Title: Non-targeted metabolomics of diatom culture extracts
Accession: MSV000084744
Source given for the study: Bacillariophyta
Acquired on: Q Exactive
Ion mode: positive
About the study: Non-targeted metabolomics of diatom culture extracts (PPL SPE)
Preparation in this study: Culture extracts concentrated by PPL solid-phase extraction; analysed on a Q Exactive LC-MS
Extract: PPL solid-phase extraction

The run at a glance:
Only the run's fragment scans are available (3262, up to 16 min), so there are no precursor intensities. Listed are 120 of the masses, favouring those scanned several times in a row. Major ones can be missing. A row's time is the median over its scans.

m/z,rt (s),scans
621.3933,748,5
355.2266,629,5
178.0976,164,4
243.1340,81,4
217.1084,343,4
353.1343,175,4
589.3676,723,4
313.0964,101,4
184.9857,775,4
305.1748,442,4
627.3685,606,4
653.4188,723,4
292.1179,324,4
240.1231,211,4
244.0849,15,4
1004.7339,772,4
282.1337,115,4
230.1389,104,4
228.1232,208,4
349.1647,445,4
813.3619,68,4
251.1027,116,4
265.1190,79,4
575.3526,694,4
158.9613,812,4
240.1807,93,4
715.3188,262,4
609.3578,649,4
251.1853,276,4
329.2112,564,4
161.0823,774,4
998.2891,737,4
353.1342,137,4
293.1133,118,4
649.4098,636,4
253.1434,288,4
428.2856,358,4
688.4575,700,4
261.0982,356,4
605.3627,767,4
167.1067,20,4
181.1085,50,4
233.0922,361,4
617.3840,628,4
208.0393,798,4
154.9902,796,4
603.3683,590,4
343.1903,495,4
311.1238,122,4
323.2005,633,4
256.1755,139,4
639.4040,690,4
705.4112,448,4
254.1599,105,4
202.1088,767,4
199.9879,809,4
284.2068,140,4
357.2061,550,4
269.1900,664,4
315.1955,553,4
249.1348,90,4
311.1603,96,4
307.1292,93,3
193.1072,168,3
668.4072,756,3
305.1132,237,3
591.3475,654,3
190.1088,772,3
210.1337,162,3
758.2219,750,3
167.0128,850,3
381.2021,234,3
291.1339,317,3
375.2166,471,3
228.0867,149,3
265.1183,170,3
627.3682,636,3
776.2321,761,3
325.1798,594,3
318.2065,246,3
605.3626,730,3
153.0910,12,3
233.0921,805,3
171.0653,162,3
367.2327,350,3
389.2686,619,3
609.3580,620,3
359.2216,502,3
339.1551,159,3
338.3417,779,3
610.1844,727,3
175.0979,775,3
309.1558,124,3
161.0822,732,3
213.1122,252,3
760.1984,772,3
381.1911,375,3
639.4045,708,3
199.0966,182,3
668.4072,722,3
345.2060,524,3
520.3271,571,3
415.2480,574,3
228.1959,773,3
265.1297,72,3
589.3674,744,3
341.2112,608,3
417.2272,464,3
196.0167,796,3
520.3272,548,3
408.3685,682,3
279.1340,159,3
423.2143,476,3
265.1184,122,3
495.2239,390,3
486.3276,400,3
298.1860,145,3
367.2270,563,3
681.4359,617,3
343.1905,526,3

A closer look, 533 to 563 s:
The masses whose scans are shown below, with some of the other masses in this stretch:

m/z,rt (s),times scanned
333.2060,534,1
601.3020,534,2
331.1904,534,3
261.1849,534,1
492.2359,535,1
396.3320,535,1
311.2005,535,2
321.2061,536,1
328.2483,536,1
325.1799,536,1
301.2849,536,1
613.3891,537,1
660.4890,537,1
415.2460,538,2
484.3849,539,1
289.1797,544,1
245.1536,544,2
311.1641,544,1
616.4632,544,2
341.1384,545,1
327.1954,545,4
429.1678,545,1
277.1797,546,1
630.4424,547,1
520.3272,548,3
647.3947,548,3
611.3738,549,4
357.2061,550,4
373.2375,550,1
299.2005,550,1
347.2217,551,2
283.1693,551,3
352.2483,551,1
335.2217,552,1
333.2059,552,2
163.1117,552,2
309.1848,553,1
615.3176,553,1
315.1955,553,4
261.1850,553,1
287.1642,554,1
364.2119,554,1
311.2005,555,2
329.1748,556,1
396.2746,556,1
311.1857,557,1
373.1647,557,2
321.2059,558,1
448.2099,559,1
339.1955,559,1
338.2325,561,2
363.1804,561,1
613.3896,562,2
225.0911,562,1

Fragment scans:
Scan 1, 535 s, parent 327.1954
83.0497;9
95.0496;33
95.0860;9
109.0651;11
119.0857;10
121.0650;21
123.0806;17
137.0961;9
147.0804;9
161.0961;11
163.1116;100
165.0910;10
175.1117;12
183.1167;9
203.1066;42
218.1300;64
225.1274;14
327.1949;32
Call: The ion is C21H27O3+.
Peak assignments:
83.0497: C5H7O+
95.0496: C6H7O+
95.0860: C7H11+
109.0651: C7H9O+
119.0857: C9H11+
121.0650: C8H9O+
137.0961: C9H13O+
147.0804: C10H11O+
161.0961: C11H13O+
163.1116: C11H15O+
165.0910: C10H13O2+
175.1117: C12H15O+
183.1167: C14H15+
203.1066: C13H15O2+
218.1300: C14H18O2+•
225.1274: C16H17O+
327.1949: precursor

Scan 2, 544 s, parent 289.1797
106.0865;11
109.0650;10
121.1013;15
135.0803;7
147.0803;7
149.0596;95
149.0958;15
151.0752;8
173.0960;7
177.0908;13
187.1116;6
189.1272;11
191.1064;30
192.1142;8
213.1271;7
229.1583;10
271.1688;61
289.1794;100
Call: The ion is C18H25O3+.
Peak assignments:
109.0650: C7H9O+
147.0803: C10H11O+
149.0596: C9H9O2+
151.0752: C9H11O2+
173.0960: C12H13O+
177.0908: C11H13O2+
187.1116: C13H15O+
189.1272: C13H17O+
191.1064: C12H15O2+ (loss of C6H10O)
213.1271: C15H17O+ (loss of C3H8O2)
229.1583: C16H21O+ (loss of C2H4O2)
271.1688: C18H23O2+ (loss of H2O)
289.1794: precursor

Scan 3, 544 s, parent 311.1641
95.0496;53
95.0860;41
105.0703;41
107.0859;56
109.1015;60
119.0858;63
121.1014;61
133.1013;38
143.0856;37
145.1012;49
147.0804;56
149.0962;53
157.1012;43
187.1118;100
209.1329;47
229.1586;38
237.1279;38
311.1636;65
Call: The ion is C20H23O3+.
Peak assignments:
95.0496: C6H7O+
95.0860: C7H11+
105.0703: C8H9+
107.0859: C8H11+
109.1015: C8H13+
119.0858: C9H11+
143.0856: C11H11+
147.0804: C10H11O+
157.1012: C12H13+
187.1118: C13H15O+
209.1329: C16H17+
229.1586: C16H21O+ (loss of C4H2O2)
237.1279: C17H17O+ (loss of C3H6O2)
311.1636: precursor

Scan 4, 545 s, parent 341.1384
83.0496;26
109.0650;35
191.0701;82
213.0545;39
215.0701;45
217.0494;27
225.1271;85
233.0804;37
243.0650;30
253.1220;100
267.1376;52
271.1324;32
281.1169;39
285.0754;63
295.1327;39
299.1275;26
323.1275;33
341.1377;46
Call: The ion is C20H21O5+.
Peak assignments:
83.0496: C5H7O+
109.0650: C7H9O+
191.0701: C11H11O3+
213.0545: C13H9O3+
215.0701: C13H11O3+
217.0494: C12H9O4+
225.1271: C16H17O+
233.0804: C13H13O4+
243.0650: C14H11O4+ (loss of C6H10O)
253.1220: C17H17O2+ (loss of C3H4O3)
267.1376: C18H19O2+ (loss of C2H2O3)
271.1324: C17H19O3+ (loss of C3H2O2)
281.1169: C18H17O3+ (loss of C2H4O2)
285.0754: C16H13O5+ (loss of C4H8)
295.1327: C19H19O3+ (loss of CH2O2)
299.1275: C18H19O4+ (loss of C2H2O)
323.1275: C20H19O4+ (loss of H2O)
341.1377: precursor

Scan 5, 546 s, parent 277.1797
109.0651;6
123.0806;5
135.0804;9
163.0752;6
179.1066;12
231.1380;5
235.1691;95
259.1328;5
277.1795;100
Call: The ion is C17H25O3+.
Peak assignments:
109.0651: C7H9O+
163.0752: C10H11O2+
179.1066: C11H15O2+ (loss of C6H10O)
231.1380: C15H19O2+ (loss of C2H6O)
235.1691: C15H23O2+ (loss of C2H2O)
277.1795: precursor

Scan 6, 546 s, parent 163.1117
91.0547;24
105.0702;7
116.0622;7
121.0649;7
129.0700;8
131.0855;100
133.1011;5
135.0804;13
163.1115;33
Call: The ion is C11H15O+.
Peak assignments:
91.0547: C7H7+ (loss of C4H8O)
105.0702: C8H9+ (loss of C3H6O)
121.0649: C8H9O+ (loss of C3H6)
129.0700: C10H9+
131.0855: C10H11+ (loss of CH4O)
163.1115: precursor

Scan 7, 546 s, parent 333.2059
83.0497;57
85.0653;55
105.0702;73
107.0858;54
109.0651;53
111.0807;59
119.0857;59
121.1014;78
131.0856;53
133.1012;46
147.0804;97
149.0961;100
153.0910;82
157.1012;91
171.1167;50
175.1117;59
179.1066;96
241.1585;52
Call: The ion is C20H29O4+.
Peak assignments:
83.0497: C5H7O+
85.0653: C5H9O+
105.0702: C8H9+
107.0858: C8H11+
109.0651: C7H9O+
111.0807: C7H11O+
119.0857: C9H11+
131.0856: C10H11+
147.0804: C10H11O+
153.0910: C9H13O2+
157.1012: C12H13+
171.1167: C13H15+
175.1117: C12H15O+
179.1066: C11H15O2+
241.1585: C17H21O+ (loss of C3H8O3)

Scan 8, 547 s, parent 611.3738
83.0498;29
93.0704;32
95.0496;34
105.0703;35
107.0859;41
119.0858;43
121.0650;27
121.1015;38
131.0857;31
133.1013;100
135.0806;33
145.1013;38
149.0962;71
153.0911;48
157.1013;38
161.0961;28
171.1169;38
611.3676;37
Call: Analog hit: Astaxanthin | CC(C=CC=C(C)C=CC1C(C)C(=O)C(=O)CC1(C)C)=CC=CC=C(C)C=CC=C(C)C=CC1C(C)C(=O)C(=O)CC1(C)C | [M+H]+ | delta +13.9793 | +O -H2. So [M+H]+ of C40H50O5. Treat the relationship as a lead only.
Peak assignments:
83.0498: C5H7O+
93.0704: C7H9+
95.0496: C6H7O+
105.0703: C8H9+
107.0859: C8H11+
119.0858: C9H11+
121.0650: C8H9O+
131.0857: C10H11+
157.1013: C12H13+
161.0961: C11H13O+
171.1169: C13H15+
611.3676: precursor

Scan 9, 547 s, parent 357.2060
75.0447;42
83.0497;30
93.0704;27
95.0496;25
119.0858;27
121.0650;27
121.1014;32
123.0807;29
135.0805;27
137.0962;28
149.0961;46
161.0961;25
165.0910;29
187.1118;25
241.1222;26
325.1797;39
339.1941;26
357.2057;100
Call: The ion is C22H29O4+.
Peak assignments:
75.0447: C3H7O2+
83.0497: C5H7O+
93.0704: C7H9+
95.0496: C6H7O+
119.0858: C9H11+
121.0650: C8H9O+
137.0962: C9H13O+
161.0961: C11H13O+
165.0910: C10H13O2+
187.1118: C13H15O+
241.1222: C16H17O2+
325.1797: C21H25O3+ (loss of CH4O)
357.2057: precursor

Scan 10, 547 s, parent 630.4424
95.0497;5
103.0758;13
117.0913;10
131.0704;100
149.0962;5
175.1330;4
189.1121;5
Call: Ion C30H64NO12+, likely [M+NH4]+ of C30H60O12; structure open.
Peak assignments:
95.0497: C6H7O+
103.0758: C5H11O2+
117.0913: C6H13O2+
131.0704: C6H11O3+
175.1330: C9H19O3+
189.1121: C9H17O4+
Candidates for C30H60O12 [M+NH4]+, with the chance of each:
CC(O)COC(C)COC(C)COC(C)COC(C)COC(C)COC(C)COC(C)COC(C)COC(C)C(=O)O (in silico): 0.09
CC(O)COC(C)COC(C)COC(C)COC(C)COC(C)COC(C)COC(C)COC(C)COCCC(=O)O: 0.06
other: 0.85

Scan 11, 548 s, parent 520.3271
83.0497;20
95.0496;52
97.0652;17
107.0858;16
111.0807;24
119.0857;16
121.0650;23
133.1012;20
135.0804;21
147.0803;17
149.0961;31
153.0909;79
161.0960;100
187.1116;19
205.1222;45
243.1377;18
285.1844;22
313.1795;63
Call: Ion C29H46NO7+, likely [M+NH4]+ of C29H42O7; structure open.
Peak assignments:
83.0497: C5H7O+
95.0496: C6H7O+
97.0652: C6H9O+
107.0858: C8H11+
111.0807: C7H11O+
119.0857: C9H11+
121.0650: C8H9O+
147.0803: C10H11O+
153.0909: C9H13O2+
161.0960: C11H13O+
187.1116: C13H15O+
205.1222: C13H17O2+
243.1377: C16H19O2+
285.1844: C19H25O2+
313.1795: C20H25O3+
Candidates for C29H42O7 [M+NH4]+, with the chance of each:
3beta-Methoxy-2,3-dihydrowithaferin A, COC1CC(=O)C2(C)C3CCC4(C)C(C(C)C5CC(C)=C(CO)C(=O)O5)CCC4C3CC3OC32C1O: 0.10
Spirofungin A, CC(C=CC(O)C(C)C=CC(=O)O)=CCC1OC2(CCC(C)C(C=CC(C)=CC(=O)O)O2)CCC1C: 0.06
other: 0.84

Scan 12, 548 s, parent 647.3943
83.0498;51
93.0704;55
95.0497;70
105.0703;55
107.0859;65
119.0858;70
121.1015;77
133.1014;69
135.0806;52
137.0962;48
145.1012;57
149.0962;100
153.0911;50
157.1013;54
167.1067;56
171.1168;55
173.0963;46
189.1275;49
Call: Tentative composition C40H55O7+.
Peak assignments:
83.0498: C5H7O+
93.0704: C7H9+
95.0497: C6H7O+
105.0703: C8H9+
107.0859: C8H11+
119.0858: C9H11+
137.0962: C9H13O+
153.0911: C9H13O2+
157.1013: C12H13+
167.1067: C10H15O2+
171.1168: C13H15+
173.0963: C12H13O+
189.1275: C13H17O+

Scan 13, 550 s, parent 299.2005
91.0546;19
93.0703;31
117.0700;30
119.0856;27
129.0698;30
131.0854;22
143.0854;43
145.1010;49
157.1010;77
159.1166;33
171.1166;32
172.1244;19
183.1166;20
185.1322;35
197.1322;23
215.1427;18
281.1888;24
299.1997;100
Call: The ion is C20H27O2+.
Peak assignments:
91.0546: C7H7+
93.0703: C7H9+
117.0700: C9H9+
119.0856: C9H11+
129.0698: C10H9+
131.0854: C10H11+
143.0854: C11H11+
157.1010: C12H13+
159.1166: C12H15+
171.1166: C13H15+
172.1244: C13H16+•
183.1166: C14H15+
185.1322: C14H17+
197.1322: C15H17+
215.1427: C15H19O+ (loss of C5H8O)
299.1997: precursor

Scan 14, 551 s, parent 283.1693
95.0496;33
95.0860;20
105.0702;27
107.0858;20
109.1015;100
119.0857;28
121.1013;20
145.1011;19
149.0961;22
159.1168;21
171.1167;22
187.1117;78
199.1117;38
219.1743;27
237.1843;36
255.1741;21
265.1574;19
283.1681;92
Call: The ion is C19H23O2+.
Peak assignments:
95.0496: C6H7O+
95.0860: C7H11+
105.0702: C8H9+
107.0858: C8H11+
109.1015: C8H13+
119.0857: C9H11+
159.1168: C12H15+
171.1167: C13H15+
187.1117: C13H15O+ (loss of C6H8O)
199.1117: C14H15O+ (loss of C5H8O)
255.1741: C18H23O+ (loss of CO)
283.1681: precursor

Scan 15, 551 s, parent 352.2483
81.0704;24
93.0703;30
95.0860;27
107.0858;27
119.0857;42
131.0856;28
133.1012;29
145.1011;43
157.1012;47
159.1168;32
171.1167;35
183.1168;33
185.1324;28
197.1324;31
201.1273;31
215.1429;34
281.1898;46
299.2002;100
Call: Ion C20H34NO4+, likely [M+NH4]+ of C20H30O4; structure open.
Peak assignments:
81.0704: C6H9+
93.0703: C7H9+
95.0860: C7H11+
107.0858: C8H11+
119.0857: C9H11+
131.0856: C10H11+
157.1012: C12H13+
159.1168: C12H15+
171.1167: C13H15+
183.1168: C14H15+
185.1324: C14H17+
281.1898: C20H25O+
299.2002: C20H27O2+ (loss of 2 H2O + NH3)

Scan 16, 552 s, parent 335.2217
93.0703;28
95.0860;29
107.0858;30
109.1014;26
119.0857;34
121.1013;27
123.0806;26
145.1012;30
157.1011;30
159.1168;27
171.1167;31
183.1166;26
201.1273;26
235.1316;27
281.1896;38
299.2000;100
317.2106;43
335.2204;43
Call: Elutes with scan 15, and the two masses fit one molecule, C20H30O4, as [M+NH4]+ there and [M+H]+ here. The ion is then C20H31O4+.
Peak assignments:
93.0703: C7H9+
95.0860: C7H11+
107.0858: C8H11+
109.1014: C8H13+
119.0857: C9H11+
157.1011: C12H13+
159.1168: C12H15+
171.1167: C13H15+
183.1166: C14H15+
201.1273: C14H17O+
281.1896: C20H25O+ (loss of 3 H2O)
299.2000: C20H27O2+ (loss of 2 H2O)
317.2106: C20H29O3+ (loss of H2O)
335.2204: precursor

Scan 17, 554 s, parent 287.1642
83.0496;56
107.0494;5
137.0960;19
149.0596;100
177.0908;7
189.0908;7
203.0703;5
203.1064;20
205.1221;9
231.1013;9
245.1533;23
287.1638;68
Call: The ion is C18H23O3+. Possibly formed in the source.
Peak assignments:
83.0496: C5H7O+
107.0494: C7H7O+
137.0960: C9H13O+
149.0596: C9H9O2+
177.0908: C11H13O2+
189.0908: C12H13O2+ (loss of C6H10O)
203.0703: C12H11O3+ (loss of C6H12)
203.1064: C13H15O2+ (loss of C5H8O)
205.1221: C13H17O2+ (loss of C5H6O)
231.1013: C14H15O3+ (loss of C4H8)
245.1533: C16H21O2+ (loss of C2H2O)
287.1638: precursor

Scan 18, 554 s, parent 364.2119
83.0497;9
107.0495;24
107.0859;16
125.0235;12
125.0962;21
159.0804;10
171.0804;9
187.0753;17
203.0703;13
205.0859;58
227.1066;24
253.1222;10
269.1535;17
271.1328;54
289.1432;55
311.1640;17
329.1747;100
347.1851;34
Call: Ion C20H30NO5+, likely [M+NH4]+ of C20H26O5; structure open.
Peak assignments:
83.0497: C5H7O+
107.0495: C7H7O+
107.0859: C8H11+
125.0235: C6H5O3+
125.0962: C8H13O+
159.0804: C11H11O+
171.0804: C12H11O+
187.0753: C12H11O2+
203.0703: C12H11O3+
205.0859: C12H13O3+
253.1222: C17H17O2+
269.1535: C18H21O2+
271.1328: C17H19O3+
289.1432: C17H21O4+ (loss of C3H9NO)
311.1640: C20H23O3+ (loss of 2 H2O + NH3)
329.1747: C20H25O4+ (loss of H2O + NH3)
347.1851: C20H27O5+ (loss of NH3)

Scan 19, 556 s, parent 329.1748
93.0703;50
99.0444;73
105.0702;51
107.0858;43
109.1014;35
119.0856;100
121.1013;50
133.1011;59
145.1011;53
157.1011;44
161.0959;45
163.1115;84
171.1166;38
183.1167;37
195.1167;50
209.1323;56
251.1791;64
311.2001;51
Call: The ion is C20H25O4+.
Peak assignments:
93.0703: C7H9+
99.0444: C5H7O2+
105.0702: C8H9+
107.0858: C8H11+
109.1014: C8H13+
119.0856: C9H11+
157.1011: C12H13+
161.0959: C11H13O+
163.1115: C11H15O+
171.1166: C13H15+
183.1167: C14H15+
195.1167: C15H15+
209.1323: C16H17+
251.1791: C19H23+ (loss of CH2O4)

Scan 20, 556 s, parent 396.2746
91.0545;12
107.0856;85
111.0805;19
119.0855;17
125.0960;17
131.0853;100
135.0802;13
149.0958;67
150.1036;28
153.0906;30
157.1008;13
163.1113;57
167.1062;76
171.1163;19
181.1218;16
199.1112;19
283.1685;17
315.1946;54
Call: Ion C22H38NO5+, likely [M+NH4]+ of C22H34O5; structure open.
Peak assignments:
91.0545: C7H7+
107.0856: C8H11+
111.0805: C7H11O+
119.0855: C9H11+
125.0960: C8H13O+
131.0853: C10H11+
150.1036: C10H14O+•
153.0906: C9H13O2+
157.1008: C12H13+
163.1113: C11H15O+
167.1062: C10H15O2+
171.1163: C13H15+
181.1218: C11H17O2+
199.1112: C14H15O+

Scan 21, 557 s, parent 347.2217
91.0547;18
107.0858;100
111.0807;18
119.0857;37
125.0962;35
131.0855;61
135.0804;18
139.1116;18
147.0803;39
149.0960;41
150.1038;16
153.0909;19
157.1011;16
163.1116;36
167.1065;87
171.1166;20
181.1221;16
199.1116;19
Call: Ion C21H31O4+, likely [M+H]+ of C21H30O4; structure open.
Peak assignments:
91.0547: C7H7+
107.0858: C8H11+
111.0807: C7H11O+
119.0857: C9H11+
125.0962: C8H13O+
131.0855: C10H11+
139.1116: C9H15O+
147.0803: C10H11O+
150.1038: C10H14O+•
153.0909: C9H13O2+
157.1011: C12H13+
163.1116: C11H15O+
167.1065: C10H15O2+
171.1166: C13H15+
181.1221: C11H17O2+
199.1116: C14H15O+

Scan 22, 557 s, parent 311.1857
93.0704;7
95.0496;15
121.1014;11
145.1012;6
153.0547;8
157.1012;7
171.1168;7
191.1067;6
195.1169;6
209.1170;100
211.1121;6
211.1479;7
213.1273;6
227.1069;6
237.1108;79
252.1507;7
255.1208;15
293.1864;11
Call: Ion C17H27O5+, likely [M+H]+ of C17H26O5; structure open. A better scan would help confirm this.
Peak assignments:
93.0704: C7H9+
95.0496: C6H7O+
153.0547: C8H9O3+
157.1012: C12H13+
171.1168: C13H15+
191.1067: C12H15O2+
195.1169: C15H15+
209.1170: C12H17O3+
211.1121: C15H15O+
211.1479: C16H19+
213.1273: C15H17O+
227.1069: C15H15O2+

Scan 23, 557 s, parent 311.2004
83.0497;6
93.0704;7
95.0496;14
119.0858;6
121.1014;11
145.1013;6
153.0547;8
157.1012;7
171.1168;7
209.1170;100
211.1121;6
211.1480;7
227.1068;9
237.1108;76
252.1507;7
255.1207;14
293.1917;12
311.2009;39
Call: Tentative composition C21H27O2+. Much of the strong signal is not assigned to this ion.

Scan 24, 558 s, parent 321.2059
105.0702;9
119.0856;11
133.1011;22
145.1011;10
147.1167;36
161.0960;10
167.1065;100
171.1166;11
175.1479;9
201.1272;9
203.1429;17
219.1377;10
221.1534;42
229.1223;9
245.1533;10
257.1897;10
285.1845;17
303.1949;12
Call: Ion C19H29O4+, likely [M+H]+ of C19H28O4; structure open.
Peak assignments:
105.0702: C8H9+
119.0856: C9H11+
147.1167: C11H15+
161.0960: C11H13O+
167.1065: C10H15O2+
171.1166: C13H15+
175.1479: C13H19+
201.1272: C14H17O+
203.1429: C14H19O+
219.1377: C14H19O2+
221.1534: C14H21O2+
245.1533: C16H21O2+ (loss of C3H8O2)
257.1897: C18H25O+ (loss of CH2O2 + H2O)
285.1845: C19H25O2+ (loss of 2 H2O)
303.1949: C19H27O3+ (loss of H2O)

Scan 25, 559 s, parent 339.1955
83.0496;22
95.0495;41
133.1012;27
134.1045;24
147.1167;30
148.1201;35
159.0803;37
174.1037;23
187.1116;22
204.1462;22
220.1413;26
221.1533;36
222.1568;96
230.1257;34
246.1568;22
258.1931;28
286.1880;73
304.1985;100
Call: The ion is C22H27O3+. This ion alone may not settle the call. Much of the strong signal is not assigned to this ion.

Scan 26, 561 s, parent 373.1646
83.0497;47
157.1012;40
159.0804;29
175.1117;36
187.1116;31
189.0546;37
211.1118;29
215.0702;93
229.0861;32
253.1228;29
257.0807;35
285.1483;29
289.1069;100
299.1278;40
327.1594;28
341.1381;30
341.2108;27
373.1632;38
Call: Tentative composition C21H25O6+.
Peak assignments:
83.0497: C5H7O+
157.1012: C12H13+
159.0804: C11H11O+
175.1117: C12H15O+
187.1116: C13H15O+
189.0546: C11H9O3+
211.1118: C15H15O+
215.0702: C13H11O3+
229.0861: C14H13O3+
253.1228: C17H17O2+
257.0807: C15H13O4+
285.1483: C18H21O3+ (loss of C3H4O3)
289.1069: C16H17O5+ (loss of C5H8O)
299.1278: C18H19O4+ (loss of C3H6O2)
327.1594: C20H23O4+ (loss of CH2O2)
341.1381: C20H21O5+ (loss of CH4O)
373.1632: precursor

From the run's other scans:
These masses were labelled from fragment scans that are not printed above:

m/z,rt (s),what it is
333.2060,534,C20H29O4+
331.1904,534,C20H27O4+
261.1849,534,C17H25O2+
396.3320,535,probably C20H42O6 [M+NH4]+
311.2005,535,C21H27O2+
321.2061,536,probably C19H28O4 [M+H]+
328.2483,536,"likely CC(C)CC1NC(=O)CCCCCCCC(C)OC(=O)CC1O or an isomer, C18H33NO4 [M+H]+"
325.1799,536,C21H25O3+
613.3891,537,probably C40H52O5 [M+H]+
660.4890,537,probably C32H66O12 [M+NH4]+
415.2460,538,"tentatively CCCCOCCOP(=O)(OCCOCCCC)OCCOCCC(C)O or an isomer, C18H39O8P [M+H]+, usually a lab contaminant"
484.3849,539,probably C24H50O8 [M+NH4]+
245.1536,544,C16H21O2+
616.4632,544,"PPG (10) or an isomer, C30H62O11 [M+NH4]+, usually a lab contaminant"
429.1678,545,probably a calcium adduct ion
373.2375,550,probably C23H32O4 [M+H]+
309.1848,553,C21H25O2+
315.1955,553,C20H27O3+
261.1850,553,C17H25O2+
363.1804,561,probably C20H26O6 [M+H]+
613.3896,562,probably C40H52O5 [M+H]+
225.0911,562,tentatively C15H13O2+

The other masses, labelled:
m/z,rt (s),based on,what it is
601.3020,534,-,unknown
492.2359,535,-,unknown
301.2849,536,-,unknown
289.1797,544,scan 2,C18H25O3+
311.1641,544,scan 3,C20H23O3+
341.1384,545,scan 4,C20H21O5+
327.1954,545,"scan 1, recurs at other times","C21H27O3+ (perhaps background, or a peak's tail)"
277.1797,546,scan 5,C17H25O3+
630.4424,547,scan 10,probably C30H60O12 [M+NH4]+
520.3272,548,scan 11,probably C29H42O7 [M+NH4]+
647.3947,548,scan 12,tentatively C40H55O7+
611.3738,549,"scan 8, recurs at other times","probably C40H50O5 [M+H]+ (perhaps background, or a peak's tail)"
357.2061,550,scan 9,C22H29O4+
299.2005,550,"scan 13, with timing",probably [M+H-2H2O]+ of the molecule that gives 352.2483 (C20H30O4)
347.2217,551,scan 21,probably C21H30O4 [M+H]+
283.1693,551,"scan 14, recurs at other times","C19H23O2+ (perhaps background, or a peak's tail)"
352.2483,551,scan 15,probably C20H30O4 [M+NH4]+
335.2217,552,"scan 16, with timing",probably [M+H]+ of the molecule that gives 352.2483 (C20H30O4)
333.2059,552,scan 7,C20H29O4+
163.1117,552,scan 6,C11H15O+
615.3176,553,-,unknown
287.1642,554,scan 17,C18H23O3+
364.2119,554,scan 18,probably C20H26O5 [M+NH4]+
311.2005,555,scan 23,tentatively C21H27O2+ (the spectrum may be mixed)
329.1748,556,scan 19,C20H25O4+
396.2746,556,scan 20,probably C22H34O5 [M+NH4]+
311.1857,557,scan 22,probably C17H26O5 [M+H]+
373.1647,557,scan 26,tentatively C21H25O6+
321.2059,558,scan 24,probably C19H28O4 [M+H]+
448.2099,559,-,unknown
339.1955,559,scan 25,probably C22H27O3+ (the spectrum may be mixed)
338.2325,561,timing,probably [M+NH4]+ of the molecule that gives 321.2059 (C19H28O4)

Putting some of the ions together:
- At 551 s, 3 masses probably come from one molecule, C20H30O4: 352.2483 [M+NH4]+, 335.2217 [M+H]+ and 299.2005 [M+H-2H2O]+.
- At 558 s, 2 masses probably come from one molecule, C19H28O4: 321.2059 [M+H]+ and 338.2325 [M+NH4]+.